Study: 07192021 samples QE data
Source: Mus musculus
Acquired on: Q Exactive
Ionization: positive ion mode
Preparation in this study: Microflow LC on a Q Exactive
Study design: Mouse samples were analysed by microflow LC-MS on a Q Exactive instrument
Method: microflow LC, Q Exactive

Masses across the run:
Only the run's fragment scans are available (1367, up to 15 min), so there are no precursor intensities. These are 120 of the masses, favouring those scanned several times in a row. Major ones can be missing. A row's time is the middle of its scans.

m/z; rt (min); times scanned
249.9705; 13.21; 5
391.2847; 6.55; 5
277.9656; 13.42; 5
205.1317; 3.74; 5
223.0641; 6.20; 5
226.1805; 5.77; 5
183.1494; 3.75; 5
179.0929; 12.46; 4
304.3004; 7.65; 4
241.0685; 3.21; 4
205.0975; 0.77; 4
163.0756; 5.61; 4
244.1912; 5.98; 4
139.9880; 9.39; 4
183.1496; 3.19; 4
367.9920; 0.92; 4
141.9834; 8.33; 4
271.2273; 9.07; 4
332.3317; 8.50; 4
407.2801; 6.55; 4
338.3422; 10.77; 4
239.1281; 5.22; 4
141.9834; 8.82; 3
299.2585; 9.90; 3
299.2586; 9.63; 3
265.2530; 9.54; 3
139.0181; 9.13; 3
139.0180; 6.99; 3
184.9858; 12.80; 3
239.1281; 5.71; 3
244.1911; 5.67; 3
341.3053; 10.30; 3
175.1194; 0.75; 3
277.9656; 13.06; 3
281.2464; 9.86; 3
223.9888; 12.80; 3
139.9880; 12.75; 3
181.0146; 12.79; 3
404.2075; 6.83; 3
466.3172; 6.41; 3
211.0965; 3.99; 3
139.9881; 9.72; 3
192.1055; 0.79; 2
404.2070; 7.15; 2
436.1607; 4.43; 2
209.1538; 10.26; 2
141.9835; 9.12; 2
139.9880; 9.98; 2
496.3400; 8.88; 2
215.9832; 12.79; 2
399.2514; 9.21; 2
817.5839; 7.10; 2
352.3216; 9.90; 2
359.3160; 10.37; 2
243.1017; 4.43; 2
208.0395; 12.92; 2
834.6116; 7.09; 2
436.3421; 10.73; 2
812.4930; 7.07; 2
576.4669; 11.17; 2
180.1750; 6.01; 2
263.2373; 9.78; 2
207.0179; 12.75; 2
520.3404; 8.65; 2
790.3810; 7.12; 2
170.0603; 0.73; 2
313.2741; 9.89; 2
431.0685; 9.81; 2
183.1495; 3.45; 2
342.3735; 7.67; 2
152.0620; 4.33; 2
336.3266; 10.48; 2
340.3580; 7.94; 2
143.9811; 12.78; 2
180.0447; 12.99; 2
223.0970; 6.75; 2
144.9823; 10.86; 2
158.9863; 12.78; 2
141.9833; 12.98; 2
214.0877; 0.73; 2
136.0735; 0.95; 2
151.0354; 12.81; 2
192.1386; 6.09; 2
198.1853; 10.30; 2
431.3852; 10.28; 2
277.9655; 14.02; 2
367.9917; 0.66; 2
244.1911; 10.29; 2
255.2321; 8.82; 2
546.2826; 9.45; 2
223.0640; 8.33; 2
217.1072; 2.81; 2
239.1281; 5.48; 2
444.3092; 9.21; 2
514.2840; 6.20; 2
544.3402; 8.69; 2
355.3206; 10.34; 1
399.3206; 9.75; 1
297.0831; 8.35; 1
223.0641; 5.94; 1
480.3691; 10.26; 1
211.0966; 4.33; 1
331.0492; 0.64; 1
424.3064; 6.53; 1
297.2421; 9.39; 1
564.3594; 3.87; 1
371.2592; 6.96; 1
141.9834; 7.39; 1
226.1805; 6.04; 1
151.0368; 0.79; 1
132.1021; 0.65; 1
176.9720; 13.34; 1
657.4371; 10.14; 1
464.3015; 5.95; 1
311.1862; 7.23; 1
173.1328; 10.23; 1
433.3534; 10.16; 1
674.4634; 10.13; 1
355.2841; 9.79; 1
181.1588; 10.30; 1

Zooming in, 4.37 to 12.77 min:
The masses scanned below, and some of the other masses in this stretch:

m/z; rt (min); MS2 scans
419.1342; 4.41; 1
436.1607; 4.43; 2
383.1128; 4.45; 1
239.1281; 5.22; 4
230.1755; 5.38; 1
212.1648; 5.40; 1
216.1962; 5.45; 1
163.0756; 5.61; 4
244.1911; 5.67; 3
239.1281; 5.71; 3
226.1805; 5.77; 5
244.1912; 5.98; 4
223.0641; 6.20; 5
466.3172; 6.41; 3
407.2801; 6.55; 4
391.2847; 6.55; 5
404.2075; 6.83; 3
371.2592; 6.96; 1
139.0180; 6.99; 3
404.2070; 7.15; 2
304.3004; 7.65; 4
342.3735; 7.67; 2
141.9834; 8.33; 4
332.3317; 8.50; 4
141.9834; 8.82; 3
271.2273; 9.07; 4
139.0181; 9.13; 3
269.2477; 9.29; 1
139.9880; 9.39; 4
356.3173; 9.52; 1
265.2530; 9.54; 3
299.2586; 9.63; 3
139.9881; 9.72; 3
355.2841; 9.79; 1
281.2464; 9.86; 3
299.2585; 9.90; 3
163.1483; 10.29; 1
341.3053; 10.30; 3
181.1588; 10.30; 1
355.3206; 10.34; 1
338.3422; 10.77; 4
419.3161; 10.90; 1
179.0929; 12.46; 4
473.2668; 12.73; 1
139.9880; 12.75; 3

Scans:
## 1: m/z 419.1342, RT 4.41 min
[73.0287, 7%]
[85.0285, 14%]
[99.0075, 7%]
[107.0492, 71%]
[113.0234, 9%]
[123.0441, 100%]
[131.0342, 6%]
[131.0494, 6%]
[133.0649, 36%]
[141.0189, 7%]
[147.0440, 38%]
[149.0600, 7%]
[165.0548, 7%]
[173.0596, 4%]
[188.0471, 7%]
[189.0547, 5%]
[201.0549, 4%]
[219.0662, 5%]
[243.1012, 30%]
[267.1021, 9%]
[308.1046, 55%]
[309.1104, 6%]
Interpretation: C21H23O9+; most likely C21H22O9 as [M+H]+. No structure assigned.
Annotated peaks: m/z 73.0287 C3H5O2+; m/z 85.0285 C4H5O2+; m/z 99.0075 C4H3O3+; m/z 107.0492 C7H7O+; m/z 113.0234 C5H5O3+; m/z 123.0441 C7H7O2+; m/z 131.0342 C5H7O4+; m/z 131.0494 C9H7O+; m/z 133.0649 C9H9O+; m/z 141.0189 C6H5O4+; m/z 147.0440 C9H7O2+; m/z 149.0600 C9H9O2+; m/z 165.0548 C9H9O3+; m/z 173.0596 C11H9O2+; m/z 189.0547 C11H9O3+; m/z 201.0549 C12H9O3+; m/z 219.0662 C12H11O4+; m/z 243.1012 C15H15O3+; m/z 267.1021 C17H15O3+; m/z 308.1046 C19H16O4+•
Structure candidates for C21H22O9 [M+H]+, most likely first: Equol 7-O-glucuronide, O=C(O)C1OC(Oc2ccc3c(c2)OCC(c2ccc(O)cc2)C3)C(O)C(O)C1O, p=0.48; Equol 4'-O-glucuronide, O=C(O)C1OC(Oc2ccc(C3COc4cc(O)ccc4C3)cc2)C(O)C(O)C1O, p=0.11; none of these, p=0.41

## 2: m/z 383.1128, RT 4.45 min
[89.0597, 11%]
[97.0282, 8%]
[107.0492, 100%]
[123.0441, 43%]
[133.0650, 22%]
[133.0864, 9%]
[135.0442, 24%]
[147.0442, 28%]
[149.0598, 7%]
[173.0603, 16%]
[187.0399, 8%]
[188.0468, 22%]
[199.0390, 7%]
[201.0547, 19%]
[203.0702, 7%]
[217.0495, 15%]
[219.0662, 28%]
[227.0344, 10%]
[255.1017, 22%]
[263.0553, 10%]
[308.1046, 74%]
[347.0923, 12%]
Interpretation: Appears at about the same time as scan 1, and together they fit one molecule, C21H22O9, as [M+H]+ there and [M+H-2H2O]+ here. That would make the ion C21H19O7+.
Annotated peaks: m/z 89.0597 C4H9O2+; m/z 97.0282 C5H5O2+; m/z 107.0492 C7H7O+; m/z 123.0441 C7H7O2+; m/z 133.0650 C9H9O+; m/z 135.0442 C8H7O2+; m/z 147.0442 C9H7O2+; m/z 149.0598 C9H9O2+; m/z 173.0603 C11H9O2+; m/z 187.0399 C11H7O3+; m/z 188.0468 C11H8O3+•; m/z 199.0390 C12H7O3+; m/z 201.0547 C12H9O3+; m/z 203.0702 C12H11O3+; m/z 217.0495 C12H9O4+; m/z 219.0662 C12H11O4+; m/z 227.0344 C13H7O4+; m/z 255.1017 C16H15O3+; m/z 263.0553 C13H11O6+; m/z 308.1046 C19H16O4+•; m/z 347.0923 C21H15O5+ (loss of 2 H2O)

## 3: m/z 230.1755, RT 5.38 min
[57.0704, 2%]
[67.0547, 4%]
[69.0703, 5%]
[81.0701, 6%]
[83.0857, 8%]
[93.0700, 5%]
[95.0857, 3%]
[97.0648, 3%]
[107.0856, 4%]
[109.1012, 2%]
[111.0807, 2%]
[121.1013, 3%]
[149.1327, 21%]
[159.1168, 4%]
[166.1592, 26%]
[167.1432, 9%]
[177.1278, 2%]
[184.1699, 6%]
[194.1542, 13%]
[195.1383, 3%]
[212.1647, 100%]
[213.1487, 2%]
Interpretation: C12H24NO3+; most likely C12H23NO3 as [M+H]+. No structure assigned. Likely class: Fatty Acyls.
Annotated peaks: m/z 69.0703 C5H9+; m/z 81.0701 C6H9+; m/z 83.0857 C6H11+; m/z 93.0700 C7H9+; m/z 149.1327 C11H17+; m/z 166.1592 C11H20N+ (loss of CH2O2 + H2O); m/z 167.1432 C11H19O+ (loss of CH5NO2); m/z 184.1699 C11H22NO+ (loss of CH2O2); m/z 194.1542 C12H20NO+ (loss of 2 H2O); m/z 212.1647 C12H22NO2+ (loss of H2O)
Structure candidates for C12H23NO3 [M+H]+, most likely first: 12-amino-12-oxododecanoic acid, NC(=O)CCCCCCCCCCC(=O)O (in silico), p=0.21; none of these, p=0.79

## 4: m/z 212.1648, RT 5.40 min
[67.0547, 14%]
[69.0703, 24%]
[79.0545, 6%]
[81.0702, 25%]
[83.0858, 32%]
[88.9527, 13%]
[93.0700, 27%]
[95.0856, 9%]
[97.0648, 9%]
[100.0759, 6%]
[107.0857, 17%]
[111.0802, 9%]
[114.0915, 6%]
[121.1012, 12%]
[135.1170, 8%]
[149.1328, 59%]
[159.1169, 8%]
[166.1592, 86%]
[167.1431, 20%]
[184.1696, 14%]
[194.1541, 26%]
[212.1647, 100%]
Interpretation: Comes out with scan 3, and together they fit one molecule, C12H23NO3, as [M+H]+ there and [M+H-H2O]+ here. That would make the ion C12H22NO2+.
Annotated peaks: m/z 67.0547 C5H7+; m/z 69.0703 C5H9+; m/z 79.0545 C6H7+; m/z 81.0702 C6H9+; m/z 83.0858 C6H11+; m/z 93.0700 C7H9+; m/z 95.0856 C7H11+; m/z 97.0648 C6H9O+; m/z 100.0759 C5H10NO+; m/z 107.0857 C8H11+; m/z 111.0802 C7H11O+; m/z 114.0915 C6H12NO+ (loss of C6H10O); m/z 121.1012 C9H13+ (loss of C3H9NO2); m/z 135.1170 C10H15+ (loss of C2H7NO2); m/z 149.1328 C11H17+ (loss of CH5NO2); m/z 159.1169 C12H15+ (loss of 2 H2O + NH3); m/z 166.1592 C11H20N+ (loss of CH2O2); m/z 167.1431 C11H19O+ (loss of CH3NO); m/z 184.1696 C11H22NO+ (loss of CO); m/z 194.1541 C12H20NO+ (loss of H2O); m/z 212.1647 precursor

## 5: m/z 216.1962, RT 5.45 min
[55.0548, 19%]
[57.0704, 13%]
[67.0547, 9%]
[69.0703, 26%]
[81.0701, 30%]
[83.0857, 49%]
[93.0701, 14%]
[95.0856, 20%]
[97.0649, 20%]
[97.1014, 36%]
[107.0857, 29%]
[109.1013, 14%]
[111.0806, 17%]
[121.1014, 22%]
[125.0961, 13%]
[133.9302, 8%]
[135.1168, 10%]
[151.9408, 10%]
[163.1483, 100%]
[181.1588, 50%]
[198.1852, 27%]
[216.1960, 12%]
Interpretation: Composition C12H26NO2+; not identified further.
Annotated peaks: m/z 55.0548 C4H7+; m/z 57.0704 C4H9+; m/z 67.0547 C5H7+; m/z 69.0703 C5H9+; m/z 81.0701 C6H9+; m/z 83.0857 C6H11+; m/z 93.0701 C7H9+; m/z 95.0856 C7H11+; m/z 97.0649 C6H9O+; m/z 97.1014 C7H13+; m/z 107.0857 C8H11+; m/z 109.1013 C8H13+; m/z 111.0806 C7H11O+; m/z 121.1014 C9H13+; m/z 135.1168 C10H15+; m/z 163.1483 C12H19+ (loss of 2 H2O + NH3); m/z 181.1588 C12H21O+ (loss of H2O + NH3); m/z 198.1852 C12H24NO+ (loss of H2O); m/z 216.1960 precursor

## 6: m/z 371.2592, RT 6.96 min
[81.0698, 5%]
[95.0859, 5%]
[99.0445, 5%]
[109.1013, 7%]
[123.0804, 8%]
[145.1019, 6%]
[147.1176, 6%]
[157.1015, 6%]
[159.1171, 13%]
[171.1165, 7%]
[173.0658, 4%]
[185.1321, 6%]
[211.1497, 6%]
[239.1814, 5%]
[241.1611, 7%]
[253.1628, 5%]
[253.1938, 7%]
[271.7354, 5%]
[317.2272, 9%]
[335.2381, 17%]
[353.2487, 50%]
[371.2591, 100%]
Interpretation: Composition C24H35O3+; not identified further. Likely class: Steroids and steroid derivatives.
Annotated peaks: m/z 81.0698 C6H9+; m/z 95.0859 C7H11+; m/z 99.0445 C5H7O2+; m/z 109.1013 C8H13+; m/z 123.0804 C8H11O+; m/z 145.1019 C11H13+; m/z 147.1176 C11H15+; m/z 157.1015 C12H13+; m/z 159.1171 C12H15+; m/z 171.1165 C13H15+; m/z 185.1321 C14H17+; m/z 317.2272 C24H29+ (loss of 3 H2O); m/z 335.2381 C24H31O+ (loss of 2 H2O); m/z 353.2487 C24H33O2+ (loss of H2O); m/z 371.2591 precursor

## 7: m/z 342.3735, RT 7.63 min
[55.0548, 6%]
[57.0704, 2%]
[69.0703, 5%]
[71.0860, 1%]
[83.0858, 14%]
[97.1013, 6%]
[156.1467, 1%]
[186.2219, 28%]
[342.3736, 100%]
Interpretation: Composition C22H48NO+; not identified further.
Annotated peaks: m/z 55.0548 C4H7+; m/z 57.0704 C4H9+; m/z 69.0703 C5H9+; m/z 83.0858 C6H11+; m/z 97.1013 C7H13+; m/z 186.2219 C12H28N+; m/z 342.3736 precursor

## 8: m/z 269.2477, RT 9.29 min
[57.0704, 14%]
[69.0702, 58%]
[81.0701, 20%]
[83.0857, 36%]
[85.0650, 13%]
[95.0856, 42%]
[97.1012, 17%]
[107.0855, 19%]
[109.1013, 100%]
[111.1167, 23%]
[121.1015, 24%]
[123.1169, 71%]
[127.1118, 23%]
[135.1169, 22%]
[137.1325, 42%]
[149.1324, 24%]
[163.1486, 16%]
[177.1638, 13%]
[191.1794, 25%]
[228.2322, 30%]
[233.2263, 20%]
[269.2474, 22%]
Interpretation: C17H33O2+; most likely C17H32O2 as [M+H]+. No structure assigned.
Annotated peaks: m/z 57.0704 C4H9+; m/z 69.0702 C5H9+; m/z 81.0701 C6H9+; m/z 83.0857 C6H11+; m/z 85.0650 C5H9O+; m/z 95.0856 C7H11+; m/z 97.1012 C7H13+; m/z 107.0855 C8H11+; m/z 109.1013 C8H13+; m/z 111.1167 C8H15+; m/z 121.1015 C9H13+; m/z 123.1169 C9H15+; m/z 127.1118 C8H15O+; m/z 135.1169 C10H15+; m/z 137.1325 C10H17+; m/z 191.1794 C14H23+; m/z 233.2263 C17H29+ (loss of 2 H2O); m/z 269.2474 precursor
Structure candidates for C17H32O2 [M+H]+, most likely first: CC(O)CC1C(C)(O)CCC2C(C)(C)CCCC21C, p=0.16; none of these, p=0.84

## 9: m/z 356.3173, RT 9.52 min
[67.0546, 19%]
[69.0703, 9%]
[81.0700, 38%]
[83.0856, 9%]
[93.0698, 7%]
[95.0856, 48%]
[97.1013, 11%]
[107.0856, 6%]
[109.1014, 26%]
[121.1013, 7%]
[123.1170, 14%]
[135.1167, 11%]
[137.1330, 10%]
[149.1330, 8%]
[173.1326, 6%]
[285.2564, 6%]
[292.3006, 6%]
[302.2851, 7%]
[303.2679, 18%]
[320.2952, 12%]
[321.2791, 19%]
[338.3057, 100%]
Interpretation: Ion formula probably C21H42NO3+.
Annotated peaks: m/z 67.0546 C5H7+; m/z 69.0703 C5H9+; m/z 81.0700 C6H9+; m/z 83.0856 C6H11+; m/z 93.0698 C7H9+; m/z 95.0856 C7H11+; m/z 97.1013 C7H13+; m/z 107.0856 C8H11+; m/z 109.1014 C8H13+; m/z 121.1013 C9H13+; m/z 123.1170 C9H15+; m/z 135.1167 C10H15+; m/z 137.1330 C10H17+; m/z 149.1330 C11H17+; m/z 173.1326 C13H17+; m/z 292.3006 C20H38N+ (loss of CH2O2 + H2O); m/z 302.2851 C21H36N+ (loss of 3 H2O); m/z 303.2679 C21H35O+ (loss of 2 H2O + NH3); m/z 320.2952 C21H38NO+ (loss of 2 H2O); m/z 321.2791 C21H37O2+ (loss of H2O + NH3); m/z 338.3057 C21H40NO2+ (loss of H2O)

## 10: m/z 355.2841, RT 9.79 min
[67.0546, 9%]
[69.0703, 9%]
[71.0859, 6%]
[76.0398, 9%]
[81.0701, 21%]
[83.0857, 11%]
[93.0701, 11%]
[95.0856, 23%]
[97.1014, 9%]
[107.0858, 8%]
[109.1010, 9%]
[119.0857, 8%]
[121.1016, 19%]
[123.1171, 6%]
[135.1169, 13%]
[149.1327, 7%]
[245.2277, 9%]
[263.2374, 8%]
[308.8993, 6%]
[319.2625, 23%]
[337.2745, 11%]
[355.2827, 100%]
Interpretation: Composition C21H39O4+; not identified further.
Annotated peaks: m/z 67.0546 C5H7+; m/z 69.0703 C5H9+; m/z 71.0859 C5H11+; m/z 81.0701 C6H9+; m/z 83.0857 C6H11+; m/z 93.0701 C7H9+; m/z 95.0856 C7H11+; m/z 97.1014 C7H13+; m/z 107.0858 C8H11+; m/z 109.1010 C8H13+; m/z 119.0857 C9H11+; m/z 121.1016 C9H13+; m/z 123.1171 C9H15+; m/z 135.1169 C10H15+; m/z 149.1327 C11H17+; m/z 245.2277 C18H29+; m/z 263.2374 C18H31O+ (loss of C3H8O3); m/z 337.2745 C21H37O3+ (loss of H2O); m/z 355.2827 precursor
Structure candidates for C21H40O5 [M+H-H2O]+, most likely first: 11-hydroxyhenicosanedioic acid, O=C(O)CCCCCCCCCC(O)CCCCCCCCCC(=O)O, p=0.11; none of these, p=0.89

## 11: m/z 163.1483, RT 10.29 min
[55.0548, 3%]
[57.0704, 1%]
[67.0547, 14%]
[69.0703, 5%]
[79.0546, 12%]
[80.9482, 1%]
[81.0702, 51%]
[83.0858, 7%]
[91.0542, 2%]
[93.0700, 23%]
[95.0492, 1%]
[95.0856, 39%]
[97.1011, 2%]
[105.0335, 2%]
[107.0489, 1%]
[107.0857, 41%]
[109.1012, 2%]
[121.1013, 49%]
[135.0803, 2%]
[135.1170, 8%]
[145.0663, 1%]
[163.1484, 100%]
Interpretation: Composition C12H19+; not identified further.
Annotated peaks: m/z 55.0548 C4H7+; m/z 67.0547 C5H7+ (loss of C7H12); m/z 69.0703 C5H9+ (loss of C7H10); m/z 79.0546 C6H7+ (loss of C6H12); m/z 81.0702 C6H9+ (loss of C6H10); m/z 83.0858 C6H11+ (loss of C6H8); m/z 91.0542 C7H7+ (loss of C5H12); m/z 93.0700 C7H9+ (loss of C5H10); m/z 95.0856 C7H11+ (loss of C5H8); m/z 107.0857 C8H11+ (loss of C4H8); m/z 121.1013 C9H13+ (loss of C3H6); m/z 135.1170 C10H15+ (loss of C2H4); m/z 163.1484 precursor

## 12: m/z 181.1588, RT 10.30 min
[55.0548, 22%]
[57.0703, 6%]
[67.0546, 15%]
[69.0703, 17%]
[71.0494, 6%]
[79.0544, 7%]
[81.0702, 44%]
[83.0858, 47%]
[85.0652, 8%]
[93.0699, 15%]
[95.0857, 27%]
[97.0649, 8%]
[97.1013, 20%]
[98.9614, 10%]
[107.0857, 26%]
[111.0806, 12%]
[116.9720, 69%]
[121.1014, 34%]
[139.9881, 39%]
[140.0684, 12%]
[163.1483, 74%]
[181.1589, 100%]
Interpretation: Composition C12H21O+; not identified further.
Annotated peaks: m/z 55.0548 C4H7+; m/z 57.0703 C4H9+; m/z 67.0546 C5H7+; m/z 69.0703 C5H9+; m/z 71.0494 C4H7O+; m/z 79.0544 C6H7+; m/z 81.0702 C6H9+; m/z 83.0858 C6H11+ (loss of C6H10O); m/z 85.0652 C5H9O+ (loss of C7H12); m/z 93.0699 C7H9+ (loss of C5H12O); m/z 95.0857 C7H11+ (loss of C5H10O); m/z 97.0649 C6H9O+ (loss of C6H12); m/z 97.1013 C7H13+ (loss of C5H8O); m/z 107.0857 C8H11+ (loss of C4H10O); m/z 111.0806 C7H11O+ (loss of C5H10); m/z 121.1014 C9H13+ (loss of C3H8O); m/z 163.1483 C12H19+ (loss of H2O); m/z 181.1589 precursor

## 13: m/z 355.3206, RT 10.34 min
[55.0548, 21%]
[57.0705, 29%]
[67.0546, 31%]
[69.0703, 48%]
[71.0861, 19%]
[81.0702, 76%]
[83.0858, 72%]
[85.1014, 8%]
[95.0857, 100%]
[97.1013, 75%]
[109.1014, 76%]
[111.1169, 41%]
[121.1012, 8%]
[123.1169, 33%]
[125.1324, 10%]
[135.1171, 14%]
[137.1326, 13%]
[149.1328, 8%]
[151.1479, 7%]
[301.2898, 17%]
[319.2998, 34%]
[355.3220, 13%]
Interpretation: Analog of FA 22:1; mass difference +15.9949, +O. So [M+H]+ of C22H42O3. Reads as an extra oxygen (hydroxylated or oxidized form).
Annotated peaks: m/z 55.0548 C4H7+; m/z 57.0705 C4H9+; m/z 67.0546 C5H7+; m/z 69.0703 C5H9+; m/z 71.0861 C5H11+; m/z 81.0702 C6H9+; m/z 83.0858 C6H11+; m/z 85.1014 C6H13+; m/z 95.0857 C7H11+; m/z 97.1013 C7H13+; m/z 109.1014 C8H13+; m/z 111.1169 C8H15+; m/z 121.1012 C9H13+; m/z 123.1169 C9H15+; m/z 125.1324 C9H17+; m/z 135.1171 C10H15+; m/z 137.1326 C10H17+; m/z 149.1328 C11H17+; m/z 151.1479 C11H19+; m/z 319.2998 C22H39O+ (loss of 2 H2O); m/z 355.3220 precursor

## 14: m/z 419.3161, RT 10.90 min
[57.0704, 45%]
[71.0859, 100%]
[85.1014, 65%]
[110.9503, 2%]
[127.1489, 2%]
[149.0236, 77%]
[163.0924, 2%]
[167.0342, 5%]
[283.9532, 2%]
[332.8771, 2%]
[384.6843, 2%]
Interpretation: Formula only (level 4): C26H42O4, [M+H]+.
Annotated peaks: m/z 57.0704 C4H9+; m/z 71.0859 C5H11+; m/z 85.1014 C6H13+; m/z 149.0236 C8H5O3+; m/z 167.0342 C8H7O4+

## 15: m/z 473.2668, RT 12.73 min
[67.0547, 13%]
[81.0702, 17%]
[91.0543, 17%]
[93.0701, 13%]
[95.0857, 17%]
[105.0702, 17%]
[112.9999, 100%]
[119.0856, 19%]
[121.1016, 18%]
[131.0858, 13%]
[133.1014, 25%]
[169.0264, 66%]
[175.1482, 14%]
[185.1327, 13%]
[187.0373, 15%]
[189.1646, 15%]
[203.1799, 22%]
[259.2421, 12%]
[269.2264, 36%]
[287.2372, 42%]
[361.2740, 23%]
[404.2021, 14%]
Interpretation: C24H42O7P+; most likely C24H41O7P as [M+H]+. No structure assigned. Likely class: Glycerophospholipids.
Annotated peaks: m/z 67.0547 C5H7+; m/z 81.0702 C6H9+; m/z 91.0543 C7H7+; m/z 93.0701 C7H9+; m/z 95.0857 C7H11+; m/z 105.0702 C8H9+; m/z 112.9999 CH6O4P+; m/z 119.0856 C9H11+; m/z 121.1016 C9H13+; m/z 131.0858 C10H11+; m/z 133.1014 C10H13+; m/z 169.0264 C4H10O5P+; m/z 175.1482 C13H19+; m/z 185.1327 C14H17+; m/z 187.0373 C4H12O6P+; m/z 189.1646 C14H21+; m/z 203.1799 C15H23+; m/z 259.2421 C19H31+; m/z 269.2264 C20H29+; m/z 287.2372 C20H31O+; m/z 361.2740 C23H37O3+
Structure candidates for C24H41O7P [M+H]+, most likely first: CCCCCC=CCC=CCC=CCC=CCCCC(=O)OCC(O)COP(=O)(O)OC (in silico), p=0.14; CCCCCC=CCC=CCC=CCC=CCCCC(=O)OC(CO)COP(=O)(O)OC (in silico), p=0.08; none of these, p=0.78

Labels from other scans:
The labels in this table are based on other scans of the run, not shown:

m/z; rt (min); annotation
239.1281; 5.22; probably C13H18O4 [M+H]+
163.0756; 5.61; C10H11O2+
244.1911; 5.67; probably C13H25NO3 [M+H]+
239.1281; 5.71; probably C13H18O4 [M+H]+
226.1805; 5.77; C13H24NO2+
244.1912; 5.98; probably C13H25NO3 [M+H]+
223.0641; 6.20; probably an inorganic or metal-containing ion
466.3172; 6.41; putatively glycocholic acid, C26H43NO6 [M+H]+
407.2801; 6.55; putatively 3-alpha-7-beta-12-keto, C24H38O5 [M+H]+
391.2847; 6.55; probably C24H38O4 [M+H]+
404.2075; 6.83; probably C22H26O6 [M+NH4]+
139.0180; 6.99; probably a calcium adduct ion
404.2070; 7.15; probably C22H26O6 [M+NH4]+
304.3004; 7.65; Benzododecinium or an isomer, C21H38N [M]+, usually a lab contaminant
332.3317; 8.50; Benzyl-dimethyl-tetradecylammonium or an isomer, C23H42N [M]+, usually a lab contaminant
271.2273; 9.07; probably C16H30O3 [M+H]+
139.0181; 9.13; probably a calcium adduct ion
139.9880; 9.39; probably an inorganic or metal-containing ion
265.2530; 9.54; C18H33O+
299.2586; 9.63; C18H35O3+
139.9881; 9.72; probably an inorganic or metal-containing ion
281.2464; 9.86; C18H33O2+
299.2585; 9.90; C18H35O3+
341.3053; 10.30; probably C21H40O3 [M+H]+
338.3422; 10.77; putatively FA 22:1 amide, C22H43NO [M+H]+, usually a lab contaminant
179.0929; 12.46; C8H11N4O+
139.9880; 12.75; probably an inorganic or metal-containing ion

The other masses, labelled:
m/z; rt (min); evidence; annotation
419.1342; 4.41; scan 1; probably C21H22O9 [M+H]+
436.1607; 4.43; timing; probably [M+NH4]+ of the molecule that gives 419.1342 (C21H22O9)
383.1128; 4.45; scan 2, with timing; probably [M+H-2H2O]+ of the molecule that gives 419.1342 (C21H22O9)
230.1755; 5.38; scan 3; probably C12H23NO3 [M+H]+
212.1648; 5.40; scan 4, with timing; probably [M+H-H2O]+ of the molecule that gives 230.1755 (C12H23NO3)
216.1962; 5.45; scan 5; C12H26NO2+
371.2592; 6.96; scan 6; C24H35O3+
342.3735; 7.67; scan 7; C22H48NO+
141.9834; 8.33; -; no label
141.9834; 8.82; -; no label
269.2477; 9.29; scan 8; probably C17H32O2 [M+H]+
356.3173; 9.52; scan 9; tentatively C21H42NO3+
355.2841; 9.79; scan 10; C21H39O4+
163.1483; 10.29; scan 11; C12H19+
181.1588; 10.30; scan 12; C12H21O+
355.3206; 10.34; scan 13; probably C22H42O3 [M+H]+
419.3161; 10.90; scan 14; probably C26H42O4 [M+H]+
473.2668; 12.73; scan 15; probably C24H41O7P [M+H]+

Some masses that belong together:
- At 4.41 min, 3 masses probably come from one molecule, C21H22O9: 419.1342 [M+H]+, 436.1607 [M+NH4]+ and 383.1128 [M+H-2H2O]+.
- At 5.38 min, 2 masses probably come from one molecule, C12H23NO3: 230.1755 [M+H]+ and 212.1648 [M+H-H2O]+.